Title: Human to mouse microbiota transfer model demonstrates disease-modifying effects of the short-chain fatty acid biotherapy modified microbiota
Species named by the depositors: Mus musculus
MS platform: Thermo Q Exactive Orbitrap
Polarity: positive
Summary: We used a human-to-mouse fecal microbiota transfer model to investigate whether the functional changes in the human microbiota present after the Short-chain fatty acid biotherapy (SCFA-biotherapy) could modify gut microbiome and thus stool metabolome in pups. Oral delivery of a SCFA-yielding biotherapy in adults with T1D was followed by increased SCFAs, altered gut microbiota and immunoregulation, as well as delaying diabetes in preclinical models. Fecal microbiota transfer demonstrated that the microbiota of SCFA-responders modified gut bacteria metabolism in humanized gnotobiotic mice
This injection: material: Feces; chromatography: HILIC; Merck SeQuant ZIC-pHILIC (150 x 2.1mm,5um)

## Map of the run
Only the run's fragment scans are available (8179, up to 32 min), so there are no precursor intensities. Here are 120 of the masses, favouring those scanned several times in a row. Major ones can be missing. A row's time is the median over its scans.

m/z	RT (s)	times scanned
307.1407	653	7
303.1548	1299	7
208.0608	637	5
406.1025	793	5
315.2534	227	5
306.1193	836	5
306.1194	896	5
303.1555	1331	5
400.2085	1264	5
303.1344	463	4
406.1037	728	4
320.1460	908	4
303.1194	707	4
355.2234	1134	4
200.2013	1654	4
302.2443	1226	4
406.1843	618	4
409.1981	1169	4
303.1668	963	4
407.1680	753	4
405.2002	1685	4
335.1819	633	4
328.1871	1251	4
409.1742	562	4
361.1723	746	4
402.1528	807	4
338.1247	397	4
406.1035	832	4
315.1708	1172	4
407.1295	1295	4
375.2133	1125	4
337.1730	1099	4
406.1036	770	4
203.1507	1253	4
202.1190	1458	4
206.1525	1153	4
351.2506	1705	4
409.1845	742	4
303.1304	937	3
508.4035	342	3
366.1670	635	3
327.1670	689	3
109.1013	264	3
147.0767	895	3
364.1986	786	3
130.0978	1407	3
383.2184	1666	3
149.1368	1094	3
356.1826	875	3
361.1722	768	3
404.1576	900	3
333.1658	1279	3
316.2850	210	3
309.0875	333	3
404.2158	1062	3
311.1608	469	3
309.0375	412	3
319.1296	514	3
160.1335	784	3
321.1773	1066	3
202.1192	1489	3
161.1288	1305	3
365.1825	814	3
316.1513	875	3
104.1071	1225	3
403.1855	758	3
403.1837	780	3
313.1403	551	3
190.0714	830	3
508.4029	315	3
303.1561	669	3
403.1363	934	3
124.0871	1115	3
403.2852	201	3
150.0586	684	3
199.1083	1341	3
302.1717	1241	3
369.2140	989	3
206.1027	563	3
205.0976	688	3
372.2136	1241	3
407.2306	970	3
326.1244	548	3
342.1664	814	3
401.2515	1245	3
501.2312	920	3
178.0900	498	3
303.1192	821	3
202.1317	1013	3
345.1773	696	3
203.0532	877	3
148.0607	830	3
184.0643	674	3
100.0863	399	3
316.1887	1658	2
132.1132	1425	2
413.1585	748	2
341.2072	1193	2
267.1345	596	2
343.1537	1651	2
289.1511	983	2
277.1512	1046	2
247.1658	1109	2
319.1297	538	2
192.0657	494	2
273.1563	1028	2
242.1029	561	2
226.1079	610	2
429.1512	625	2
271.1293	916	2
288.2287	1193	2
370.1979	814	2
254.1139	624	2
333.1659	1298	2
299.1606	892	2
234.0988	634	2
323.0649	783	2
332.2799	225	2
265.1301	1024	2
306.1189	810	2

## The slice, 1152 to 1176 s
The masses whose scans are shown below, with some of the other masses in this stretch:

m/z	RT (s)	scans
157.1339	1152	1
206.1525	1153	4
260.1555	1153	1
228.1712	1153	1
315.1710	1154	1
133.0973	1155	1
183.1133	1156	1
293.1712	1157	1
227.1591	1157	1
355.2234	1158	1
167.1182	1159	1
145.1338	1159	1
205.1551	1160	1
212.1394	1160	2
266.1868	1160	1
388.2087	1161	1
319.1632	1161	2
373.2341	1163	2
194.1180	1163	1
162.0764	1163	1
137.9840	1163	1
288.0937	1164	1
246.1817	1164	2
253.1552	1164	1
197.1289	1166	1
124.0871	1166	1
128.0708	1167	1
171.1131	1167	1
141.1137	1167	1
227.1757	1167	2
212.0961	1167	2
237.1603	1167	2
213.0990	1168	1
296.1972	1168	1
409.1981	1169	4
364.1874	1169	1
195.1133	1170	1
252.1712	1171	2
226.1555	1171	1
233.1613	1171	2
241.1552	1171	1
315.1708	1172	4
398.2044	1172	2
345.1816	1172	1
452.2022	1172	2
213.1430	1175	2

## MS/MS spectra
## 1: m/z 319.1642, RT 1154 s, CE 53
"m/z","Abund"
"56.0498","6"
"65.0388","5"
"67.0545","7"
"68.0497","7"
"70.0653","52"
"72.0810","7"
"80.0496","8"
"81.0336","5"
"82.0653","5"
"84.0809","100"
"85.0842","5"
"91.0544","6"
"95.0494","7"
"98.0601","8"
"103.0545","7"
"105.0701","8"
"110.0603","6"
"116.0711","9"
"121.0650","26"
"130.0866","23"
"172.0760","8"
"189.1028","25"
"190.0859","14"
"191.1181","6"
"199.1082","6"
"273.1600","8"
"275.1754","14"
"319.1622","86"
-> Precursor loses CO2 to 275.1754. Low-mass fragments fit 130.0866 C6H12NO2+, 121.0650 C8H9O+, 116.0711 C5H10NO2+, 110.0603 C6H8NO+, 105.0701 C8H9+, 103.0545 C8H7+, 98.0601 C5H8NO+, 95.0494 C6H7O+, 91.0544 C7H7+, 84.0809 C5H10N+, 80.0496 C5H6N+, 72.0810 C4H10N+, 70.0653 C4H8N+, 68.0497 C4H6N+, 67.0545 C5H7+, 65.0388 C5H5+, 56.0498 C3H6N+. Commonly read as 84.0809 (lysine or pipecolate immonium), 70.0653 (proline immonium), though other structures fit.

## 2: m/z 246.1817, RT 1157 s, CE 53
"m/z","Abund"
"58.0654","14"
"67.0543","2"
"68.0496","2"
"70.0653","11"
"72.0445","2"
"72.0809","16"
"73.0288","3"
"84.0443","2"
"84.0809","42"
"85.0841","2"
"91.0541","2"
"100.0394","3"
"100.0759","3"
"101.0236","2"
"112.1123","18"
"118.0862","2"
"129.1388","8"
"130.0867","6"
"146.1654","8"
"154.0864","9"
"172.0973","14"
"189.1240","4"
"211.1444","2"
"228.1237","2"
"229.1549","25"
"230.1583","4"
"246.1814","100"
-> [M+H]+ of C11H23N3O3, probably N8-succinylspermidine, NCCCNCCCCNC(=O)CCC(=O)O.
Peaks:
  58.0654 C3H8N+
  67.0543 C5H7+
  68.0496 C4H6N+
  70.0653 C4H8N+
  72.0445 C3H6NO+
  72.0809 C4H10N+
  73.0288 C3H5O2+
  84.0443 C4H6NO+
  84.0809 C5H10N+
  91.0541 C7H7+
  100.0394 C4H6NO2+
  100.0759 C5H10NO+
  101.0236 C4H5O3+
  112.1123 C7H14N+
  118.0862 C5H12NO2+
  129.1388 C7H17N2+
  130.0867 C6H12NO2+
  146.1654 C7H20N3+
  154.0864 C8H12NO2+
  172.0973 C8H14NO3+ (loss of C3H10N2)
  189.1240 C8H17N2O3+ (loss of C3H7N)
  211.1444 C11H19N2O2+ (loss of H2O + NH3)
  229.1549 C11H21N2O3+ (loss of NH3)
  246.1814 precursor
Candidates for C11H23N3O3 [M+H]+, with the chance of each:
  N8-succinylspermidine, NCCCNCCCCNC(=O)CCC(=O)O: 74%
  none of these: 26%

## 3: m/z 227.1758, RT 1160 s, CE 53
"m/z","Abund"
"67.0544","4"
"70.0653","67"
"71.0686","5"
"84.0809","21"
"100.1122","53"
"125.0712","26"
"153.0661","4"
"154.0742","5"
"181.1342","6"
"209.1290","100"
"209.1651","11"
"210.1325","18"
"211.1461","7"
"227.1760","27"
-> Ion C12H23N2O2+, likely [M+H]+ of C12H22N2O2; structure open.
Peaks:
  67.0544 C5H7+
  70.0653 C4H8N+
  84.0809 C5H10N+
  100.1122 C6H14N+
  125.0712 C6H9N2O+
  181.1342 C10H17N2O+ (loss of C2H6O)
  209.1651 C12H21N2O+ (loss of H2O)
  227.1760 precursor

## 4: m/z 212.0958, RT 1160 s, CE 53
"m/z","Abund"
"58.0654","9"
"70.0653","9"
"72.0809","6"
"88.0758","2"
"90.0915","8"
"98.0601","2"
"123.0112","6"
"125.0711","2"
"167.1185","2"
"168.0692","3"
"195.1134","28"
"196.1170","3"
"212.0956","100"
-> Ion C7H18NO4S+, likely [M+H]+ of C7H17NO4S; structure open. Class: Organic sulfonic acids and derivatives.
Peaks:
  58.0654 C3H8N+
  70.0653 C4H8N+
  72.0809 C4H10N+
  88.0758 C4H10NO+
  90.0915 C4H12NO+
  98.0601 C5H8NO+
  123.0112 C3H7O3S+ (loss of C4H11NO)
  168.0692 C5H14NO3S+ (loss of C2H4O)
  212.0956 precursor
Candidates for C7H17NO4S [M+H]+, with the chance of each:
  C[N+](C)(CCO)CCCS(=O)(=O)[O-]: 26%
  none of these: 74%

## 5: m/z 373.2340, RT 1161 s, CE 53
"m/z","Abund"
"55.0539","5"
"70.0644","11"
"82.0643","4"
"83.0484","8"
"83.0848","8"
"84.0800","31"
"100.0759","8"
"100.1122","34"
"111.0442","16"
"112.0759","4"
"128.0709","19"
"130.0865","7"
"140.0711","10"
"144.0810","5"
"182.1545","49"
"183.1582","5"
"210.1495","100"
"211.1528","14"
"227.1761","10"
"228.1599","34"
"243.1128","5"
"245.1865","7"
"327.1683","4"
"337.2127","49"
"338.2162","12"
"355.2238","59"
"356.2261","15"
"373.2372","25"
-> [M+H]+ of C18H32N2O6; a weak lead is O=C(O)CCCCC(=O)NCCCCCCNC(=O)CCCCC(=O)O or something close to it.
Peaks:
  55.0539 C4H7+
  70.0644 C4H8N+
  82.0643 C5H8N+
  83.0484 C5H7O+
  83.0848 C6H11+
  84.0800 C5H10N+
  100.0759 C5H10NO+
  100.1122 C6H14N+
  111.0442 C6H7O2+
  112.0759 C6H10NO+
  128.0709 C6H10NO2+
  130.0865 C6H12NO2+
  140.0711 C7H10NO2+
  144.0810 C10H10N+
  182.1545 C11H20NO+
  210.1495 C12H20NO2+
  227.1761 C12H23N2O2+
  228.1599 C12H22NO3+
  245.1865 C12H25N2O3+
  337.2127 C18H29N2O4+ (loss of 2 H2O)
  355.2238 C18H31N2O5+ (loss of H2O)
  373.2372 precursor
Candidates for C18H32N2O6 [M+H]+, with the chance of each:
  O=C(O)CCCCC(=O)NCCCCCCNC(=O)CCCCC(=O)O: 44%
  none of these: 56%

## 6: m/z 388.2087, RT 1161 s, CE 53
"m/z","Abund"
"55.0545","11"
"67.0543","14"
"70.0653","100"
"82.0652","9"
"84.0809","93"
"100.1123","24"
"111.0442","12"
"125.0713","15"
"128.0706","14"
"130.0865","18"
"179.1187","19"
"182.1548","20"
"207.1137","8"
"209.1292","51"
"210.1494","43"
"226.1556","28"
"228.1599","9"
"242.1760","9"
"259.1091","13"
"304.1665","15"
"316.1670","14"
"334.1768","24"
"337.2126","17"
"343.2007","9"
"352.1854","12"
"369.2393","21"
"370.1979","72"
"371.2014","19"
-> Formula C17H29N3O7 ([M+H]+), rings plus double bonds: 5. No structure assigned.
Peaks:
  55.0545 C4H7+
  67.0543 C5H7+
  70.0653 C4H8N+
  82.0652 C5H8N+
  84.0809 C5H10N+
  100.1123 C6H14N+
  111.0442 C6H7O2+
  125.0713 C6H9N2O+
  128.0706 C6H10NO2+
  130.0865 C6H12NO2+
  179.1187 C10H15N2O+
  182.1548 C11H20NO+
  207.1137 C11H15N2O2+
  209.1292 C11H17N2O2+
  210.1494 C12H20NO2+
  226.1556 C11H20N3O2+
  228.1599 C12H22NO3+
  242.1760 C13H24NO3+
  259.1091 C14H15N2O3+
  304.1665 C16H22N3O3+
  316.1670 C17H22N3O3+
  334.1768 C17H24N3O4+ (loss of 3 H2O)
  370.1979 C17H28N3O6+ (loss of H2O)

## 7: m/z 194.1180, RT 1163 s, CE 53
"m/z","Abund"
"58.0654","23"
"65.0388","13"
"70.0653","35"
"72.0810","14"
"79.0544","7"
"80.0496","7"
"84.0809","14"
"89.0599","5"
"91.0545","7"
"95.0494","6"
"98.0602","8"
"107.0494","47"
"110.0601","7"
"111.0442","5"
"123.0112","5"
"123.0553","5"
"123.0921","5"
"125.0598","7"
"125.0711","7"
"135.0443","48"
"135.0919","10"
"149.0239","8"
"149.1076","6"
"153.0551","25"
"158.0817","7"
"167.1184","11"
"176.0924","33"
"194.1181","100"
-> Composition C11H16NO2+; not identified further.
Peaks:
  58.0654 C3H8N+
  65.0388 C5H5+
  70.0653 C4H8N+
  72.0810 C4H10N+
  79.0544 C6H7+
  80.0496 C5H6N+
  84.0809 C5H10N+
  91.0545 C7H7+
  95.0494 C6H7O+ (loss of C5H9NO)
  98.0602 C5H8NO+ (loss of C6H8O)
  107.0494 C7H7O+ (loss of C4H9NO)
  110.0601 C6H8NO+ (loss of C5H8O)
  111.0442 C6H7O2+ (loss of C5H9N)
  125.0598 C7H9O2+ (loss of C4H7N)
  135.0443 C8H7O2+ (loss of C3H9N)
  194.1181 precursor

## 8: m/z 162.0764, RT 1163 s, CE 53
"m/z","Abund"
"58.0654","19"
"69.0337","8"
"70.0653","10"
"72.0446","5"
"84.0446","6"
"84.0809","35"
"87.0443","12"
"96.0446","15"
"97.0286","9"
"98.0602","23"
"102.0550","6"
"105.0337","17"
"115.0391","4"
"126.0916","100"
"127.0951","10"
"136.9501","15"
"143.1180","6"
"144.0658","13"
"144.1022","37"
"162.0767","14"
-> Composition C6H12NO4+; not identified further. Much of the strong signal is not assigned to this ion.

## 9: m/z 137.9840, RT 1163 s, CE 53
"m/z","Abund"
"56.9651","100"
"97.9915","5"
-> Reads as inorganic or metal-containing ion.

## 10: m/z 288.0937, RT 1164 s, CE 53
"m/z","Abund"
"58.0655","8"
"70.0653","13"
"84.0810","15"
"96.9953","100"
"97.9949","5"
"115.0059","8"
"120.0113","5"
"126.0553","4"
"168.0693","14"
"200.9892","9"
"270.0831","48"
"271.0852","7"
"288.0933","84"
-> Best ion formula, uncertain: C9H22NO5S2+.
Peaks:
  58.0655 C3H8N+
  70.0653 C4H8N+
  84.0810 C5H10N+
  96.9953 CH5O3S+
  120.0113 C3H6NO2S+
  126.0553 C6H8NO2+
  168.0693 C5H14NO3S+
  200.9892 C4H9O5S2+ (loss of C5H13N)
  270.0831 C9H20NO4S2+ (loss of H2O)
  288.0933 precursor

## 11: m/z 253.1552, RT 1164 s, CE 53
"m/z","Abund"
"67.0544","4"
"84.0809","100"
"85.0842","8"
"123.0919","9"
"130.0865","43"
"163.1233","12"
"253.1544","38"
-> Ion C13H21N2O3+, likely [M+H]+ of C13H20N2O3; structure open.
Peaks:
  67.0544 C5H7+
  84.0809 C5H10N+
  123.0919 C7H11N2+
  130.0865 C6H12NO2+
  163.1233 C10H15N2+ (loss of C3H6O3)
  253.1544 precursor

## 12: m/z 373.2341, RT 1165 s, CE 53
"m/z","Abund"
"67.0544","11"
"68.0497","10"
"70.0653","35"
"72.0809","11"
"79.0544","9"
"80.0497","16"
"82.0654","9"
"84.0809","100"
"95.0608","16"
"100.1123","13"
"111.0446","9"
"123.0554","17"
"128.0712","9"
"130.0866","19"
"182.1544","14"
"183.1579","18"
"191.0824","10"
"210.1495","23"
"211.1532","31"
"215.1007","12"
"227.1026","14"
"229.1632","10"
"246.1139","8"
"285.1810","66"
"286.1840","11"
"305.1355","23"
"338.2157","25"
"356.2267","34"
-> [M+H]+ of C18H32N2O6, probably O=C(O)CCCCC(=O)NCCCCCCNC(=O)CCCCC(=O)O. This scan alone may not settle the call.
Peaks:
  67.0544 C5H7+
  68.0497 C4H6N+
  70.0653 C4H8N+
  72.0809 C4H10N+
  79.0544 C6H7+
  80.0497 C5H6N+
  82.0654 C5H8N+
  84.0809 C5H10N+
  95.0608 C5H7N2+
  100.1123 C6H14N+
  111.0446 C6H7O2+
  123.0554 C6H7N2O+
  128.0712 C6H10NO2+
  130.0866 C6H12NO2+
  182.1544 C11H20NO+
  191.0824 C10H11N2O2+
  210.1495 C12H20NO2+
  227.1026 C10H15N2O4+
  285.1810 C14H25N2O4+ (loss of C4H8O2)
Candidates for C18H32N2O6 [M+H]+, with the chance of each:
  O=C(O)CCCCC(=O)NCCCCCCNC(=O)CCCCC(=O)O: 71%
  none of these: 29%

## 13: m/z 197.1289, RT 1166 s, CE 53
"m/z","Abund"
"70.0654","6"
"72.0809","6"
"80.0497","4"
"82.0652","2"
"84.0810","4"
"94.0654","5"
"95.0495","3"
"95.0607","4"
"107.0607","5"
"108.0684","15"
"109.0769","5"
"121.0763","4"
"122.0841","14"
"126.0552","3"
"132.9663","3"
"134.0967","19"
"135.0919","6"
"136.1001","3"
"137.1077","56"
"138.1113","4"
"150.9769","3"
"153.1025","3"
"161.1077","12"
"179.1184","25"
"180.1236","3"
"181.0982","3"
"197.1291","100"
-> Composition C10H17N2O2+; not identified further.
Peaks:
  70.0654 C4H8N+
  72.0809 C4H10N+
  80.0497 C5H6N+
  82.0652 C5H8N+
  84.0810 C5H10N+
  94.0654 C6H8N+
  95.0495 C6H7O+
  95.0607 C5H7N2+
  107.0607 C6H7N2+ (loss of C4H10O2)
  108.0684 C6H8N2+•
  109.0769 C6H9N2+ (loss of C4H8O2)
  121.0763 C7H9N2+ (loss of C3H8O2)
  122.0841 C7H10N2+•
  126.0552 C6H8NO2+ (loss of C4H9N)
  134.0967 C9H12N+ (loss of CH5NO2)
  135.0919 C8H11N2+ (loss of C2H6O2)
  137.1077 C8H13N2+ (loss of C2H4O2)
  153.1025 C8H13N2O+ (loss of C2H4O)
  161.1077 C10H13N2+ (loss of 2 H2O)
  179.1184 C10H15N2O+ (loss of H2O)
  181.0982 C9H13N2O2+ (loss of CH4)
  197.1291 precursor

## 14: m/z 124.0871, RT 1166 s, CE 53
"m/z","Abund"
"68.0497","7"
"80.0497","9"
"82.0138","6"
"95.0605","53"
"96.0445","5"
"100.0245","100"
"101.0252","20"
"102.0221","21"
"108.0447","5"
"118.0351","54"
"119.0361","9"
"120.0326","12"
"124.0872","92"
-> Composition C6H10N3+; not identified further. Another ion of the same compound would help confirm this. Much of the strong signal is not assigned to this ion.

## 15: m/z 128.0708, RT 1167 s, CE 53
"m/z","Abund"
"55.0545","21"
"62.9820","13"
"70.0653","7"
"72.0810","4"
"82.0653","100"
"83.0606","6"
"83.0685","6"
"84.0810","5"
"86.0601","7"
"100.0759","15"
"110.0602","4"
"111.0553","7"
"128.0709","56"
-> Composition C6H10NO2+; not identified further.
Peaks:
  55.0545 C4H7+ (loss of C2H3NO2)
  70.0653 C4H8N+ (loss of C2H2O2)
  72.0810 C4H10N+ (loss of C2O2)
  82.0653 C5H8N+ (loss of CH2O2)
  84.0810 C5H10N+ (loss of CO2)
  86.0601 C4H8NO+ (loss of C2H2O)
  100.0759 C5H10NO+ (loss of CO)
  110.0602 C6H8NO+ (loss of H2O)
  128.0709 precursor

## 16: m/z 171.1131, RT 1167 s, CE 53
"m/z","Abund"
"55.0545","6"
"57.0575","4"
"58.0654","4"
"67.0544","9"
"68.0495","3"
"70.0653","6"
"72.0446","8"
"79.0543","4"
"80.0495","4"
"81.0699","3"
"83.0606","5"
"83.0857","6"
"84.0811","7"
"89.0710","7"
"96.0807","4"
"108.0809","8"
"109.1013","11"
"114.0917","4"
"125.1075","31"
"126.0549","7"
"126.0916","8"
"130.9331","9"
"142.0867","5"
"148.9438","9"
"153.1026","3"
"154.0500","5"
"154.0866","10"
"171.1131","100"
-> Composition C8H15N2O2+; not identified further. Class: Carboxylic acids and derivatives.
Peaks:
  55.0545 C4H7+
  58.0654 C3H8N+
  67.0544 C5H7+
  68.0495 C4H6N+
  70.0653 C4H8N+
  72.0446 C3H6NO+ (loss of C5H9NO)
  79.0543 C6H7+ (loss of C2H8N2O2)
  80.0495 C5H6N+ (loss of C3H9NO2)
  81.0699 C6H9+ (loss of C2H6N2O2)
  83.0606 C4H7N2+ (loss of C4H8O2)
  83.0857 C6H11+ (loss of C2H4N2O2)
  84.0811 C5H10N+ (loss of C3H5NO2)
  89.0710 C3H9N2O+ (loss of C5H6O)
  96.0807 C6H10N+ (loss of C2H5NO2)
  108.0809 C7H10N+ (loss of CH5NO2)
  114.0917 C6H12NO+ (loss of C2H3NO)
  125.1075 C7H13N2+ (loss of CH2O2)
  126.0549 C6H8NO2+ (loss of C2H7N)
  126.0916 C7H12NO+ (loss of CH3NO)
  142.0867 C7H12NO2+ (loss of CH3N)
  153.1026 C8H13N2O+ (loss of H2O)
  154.0866 C8H12NO2+ (loss of NH3)
  171.1131 precursor

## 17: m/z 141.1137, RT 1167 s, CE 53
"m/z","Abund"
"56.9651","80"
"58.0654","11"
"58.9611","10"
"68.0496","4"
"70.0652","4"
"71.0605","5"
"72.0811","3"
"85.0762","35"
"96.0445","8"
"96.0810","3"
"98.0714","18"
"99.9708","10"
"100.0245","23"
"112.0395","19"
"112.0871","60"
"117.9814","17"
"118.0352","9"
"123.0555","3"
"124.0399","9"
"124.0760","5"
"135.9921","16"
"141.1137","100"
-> Ion C6H13N4+, likely [M+H]+ of C6H12N4; structure open. The spectrum may be mixed.

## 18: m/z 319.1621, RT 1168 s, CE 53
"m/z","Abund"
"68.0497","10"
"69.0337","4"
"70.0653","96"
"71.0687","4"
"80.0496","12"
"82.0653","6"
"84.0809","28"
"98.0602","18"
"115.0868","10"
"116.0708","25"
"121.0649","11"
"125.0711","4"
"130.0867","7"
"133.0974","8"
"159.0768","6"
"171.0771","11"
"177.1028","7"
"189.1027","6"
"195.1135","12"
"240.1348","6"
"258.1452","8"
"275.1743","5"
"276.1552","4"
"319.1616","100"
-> Level 4: C12H22N4O6 | [M+H]+.
Peaks:
  68.0497 C4H6N+
  69.0337 C4H5O+
  70.0653 C4H8N+
  80.0496 C5H6N+
  82.0653 C5H8N+
  84.0809 C5H10N+
  98.0602 C5H8NO+
  115.0868 C5H11N2O+
  116.0708 C5H10NO2+
  121.0649 C8H9O+
  125.0711 C6H9N2O+
  130.0867 C6H12NO2+
  133.0974 C5H13N2O2+
  159.0768 C6H11N2O3+
  171.0771 C7H11N2O3+
  177.1028 C10H13N2O+
  189.1027 C11H13N2O+
  195.1135 C10H15N2O2+
  240.1348 C11H18N3O3+ (loss of CH5NO3)
  258.1452 C11H20N3O4+ (loss of CH3NO2)
  276.1552 C11H22N3O5+ (loss of HNCO)
  319.1616 precursor

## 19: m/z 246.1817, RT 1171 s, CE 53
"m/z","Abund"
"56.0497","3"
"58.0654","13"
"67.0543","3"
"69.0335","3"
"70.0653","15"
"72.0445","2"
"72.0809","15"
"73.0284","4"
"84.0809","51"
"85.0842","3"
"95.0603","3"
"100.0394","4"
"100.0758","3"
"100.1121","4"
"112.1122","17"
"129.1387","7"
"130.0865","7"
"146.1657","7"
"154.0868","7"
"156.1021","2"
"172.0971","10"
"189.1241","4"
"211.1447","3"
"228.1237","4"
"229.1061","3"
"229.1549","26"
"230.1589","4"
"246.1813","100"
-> [M+H]+ of C11H23N3O3, probably N8-succinylspermidine, NCCCNCCCCNC(=O)CCC(=O)O.
Peaks:
  56.0497 C3H6N+
  58.0654 C3H8N+
  67.0543 C5H7+
  69.0335 C4H5O+
  70.0653 C4H8N+
  72.0445 C3H6NO+
  72.0809 C4H10N+
  73.0284 C3H5O2+
  84.0809 C5H10N+
  95.0603 C5H7N2+
  100.0394 C4H6NO2+
  100.0758 C5H10NO+
  100.1121 C6H14N+
  112.1122 C7H14N+
  129.1387 C7H17N2+
  130.0865 C6H12NO2+
  146.1657 C7H20N3+
  154.0868 C8H12NO2+
  156.1021 C8H14NO2+ (loss of C3H10N2O)
  172.0971 C8H14NO3+ (loss of C3H10N2)
  189.1241 C8H17N2O3+ (loss of C3H7N)
  211.1447 C11H19N2O2+ (loss of H2O + NH3)
  229.1549 C11H21N2O3+ (loss of NH3)
  246.1813 precursor
Candidates for C11H23N3O3 [M+H]+, with the chance of each:
  N8-succinylspermidine, NCCCNCCCCNC(=O)CCC(=O)O: 74%
  none of these: 26%

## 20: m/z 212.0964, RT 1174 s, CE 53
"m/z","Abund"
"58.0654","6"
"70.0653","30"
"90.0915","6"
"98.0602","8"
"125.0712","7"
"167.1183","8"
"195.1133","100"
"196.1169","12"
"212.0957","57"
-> Ion C7H18NO4S+, likely [M+H]+ of C7H17NO4S; structure open. Much of the strong signal is not assigned to this ion. The spectrum may be mixed.

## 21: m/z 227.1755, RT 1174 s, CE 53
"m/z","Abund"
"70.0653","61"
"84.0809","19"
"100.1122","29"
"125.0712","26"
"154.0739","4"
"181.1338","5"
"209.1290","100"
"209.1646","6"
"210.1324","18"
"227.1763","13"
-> Ion C12H23N2O2+, likely [M+H]+ of C12H22N2O2; structure open. The spectrum may be mixed.
Peaks:
  70.0653 C4H8N+
  84.0809 C5H10N+
  100.1122 C6H14N+
  125.0712 C6H9N2O+
  181.1338 C10H17N2O+ (loss of C2H6O)
  209.1646 C12H21N2O+ (loss of H2O)
  227.1763 precursor

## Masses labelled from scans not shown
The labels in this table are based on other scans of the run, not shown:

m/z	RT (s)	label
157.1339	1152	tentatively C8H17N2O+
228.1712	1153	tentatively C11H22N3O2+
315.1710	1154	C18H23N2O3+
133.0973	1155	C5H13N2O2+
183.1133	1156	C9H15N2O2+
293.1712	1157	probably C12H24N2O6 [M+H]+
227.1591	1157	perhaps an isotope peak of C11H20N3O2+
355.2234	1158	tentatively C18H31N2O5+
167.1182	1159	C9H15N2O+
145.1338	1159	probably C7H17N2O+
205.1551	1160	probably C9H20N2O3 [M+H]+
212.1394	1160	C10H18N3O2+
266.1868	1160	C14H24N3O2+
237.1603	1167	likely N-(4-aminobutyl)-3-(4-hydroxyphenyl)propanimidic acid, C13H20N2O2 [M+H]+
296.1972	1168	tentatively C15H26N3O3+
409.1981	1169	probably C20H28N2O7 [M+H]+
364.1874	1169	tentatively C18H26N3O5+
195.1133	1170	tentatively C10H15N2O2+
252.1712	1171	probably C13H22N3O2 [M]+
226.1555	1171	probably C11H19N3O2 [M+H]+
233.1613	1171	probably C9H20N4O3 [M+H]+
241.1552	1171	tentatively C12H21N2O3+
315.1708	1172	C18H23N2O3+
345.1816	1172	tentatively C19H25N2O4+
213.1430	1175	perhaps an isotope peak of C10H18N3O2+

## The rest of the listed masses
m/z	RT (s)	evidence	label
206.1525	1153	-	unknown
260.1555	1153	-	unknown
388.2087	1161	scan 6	probably C17H29N3O7 [M+H]+
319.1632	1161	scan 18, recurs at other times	probably C12H22N4O6 [M+H]+ (perhaps background, or a peak's tail)
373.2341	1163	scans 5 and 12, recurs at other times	likely O=C(O)CCCCC(=O)NCCCCCCNC(=O)CCCCC(=O)O, C18H32N2O6 [M+H]+, usually a lab contaminant (perhaps background, or a peak's tail)
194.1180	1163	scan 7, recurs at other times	C11H16NO2+ (perhaps background, or a peak's tail)
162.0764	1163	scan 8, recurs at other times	probably C6H12NO4+ (the spectrum may be mixed) (perhaps background, or a peak's tail)
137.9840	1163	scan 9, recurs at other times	probably an inorganic or metal-containing ion (perhaps background, or a peak's tail)
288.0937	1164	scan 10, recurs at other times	tentatively C9H22NO5S2+ (perhaps background, or a peak's tail)
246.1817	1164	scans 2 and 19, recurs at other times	likely N8-succinylspermidine, C11H23N3O3 [M+H]+ (perhaps background, or a peak's tail)
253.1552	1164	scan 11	probably C13H20N2O3 [M+H]+
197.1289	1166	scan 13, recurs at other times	C10H17N2O2+ (perhaps background, or a peak's tail)
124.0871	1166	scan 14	probably C6H10N3+ (the spectrum may be mixed)
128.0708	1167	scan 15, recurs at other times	C6H10NO2+ (perhaps background, or a peak's tail)
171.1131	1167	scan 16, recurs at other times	C8H15N2O2+ (perhaps background, or a peak's tail)
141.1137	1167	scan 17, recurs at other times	probably C6H12N4 [M+H]+ (the spectrum may be mixed) (perhaps background, or a peak's tail)
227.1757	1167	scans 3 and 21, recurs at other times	probably C12H22N2O2 [M+H]+ (perhaps background, or a peak's tail)
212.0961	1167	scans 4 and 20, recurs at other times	probably C7H17NO4S [M+H]+ (perhaps background, or a peak's tail)
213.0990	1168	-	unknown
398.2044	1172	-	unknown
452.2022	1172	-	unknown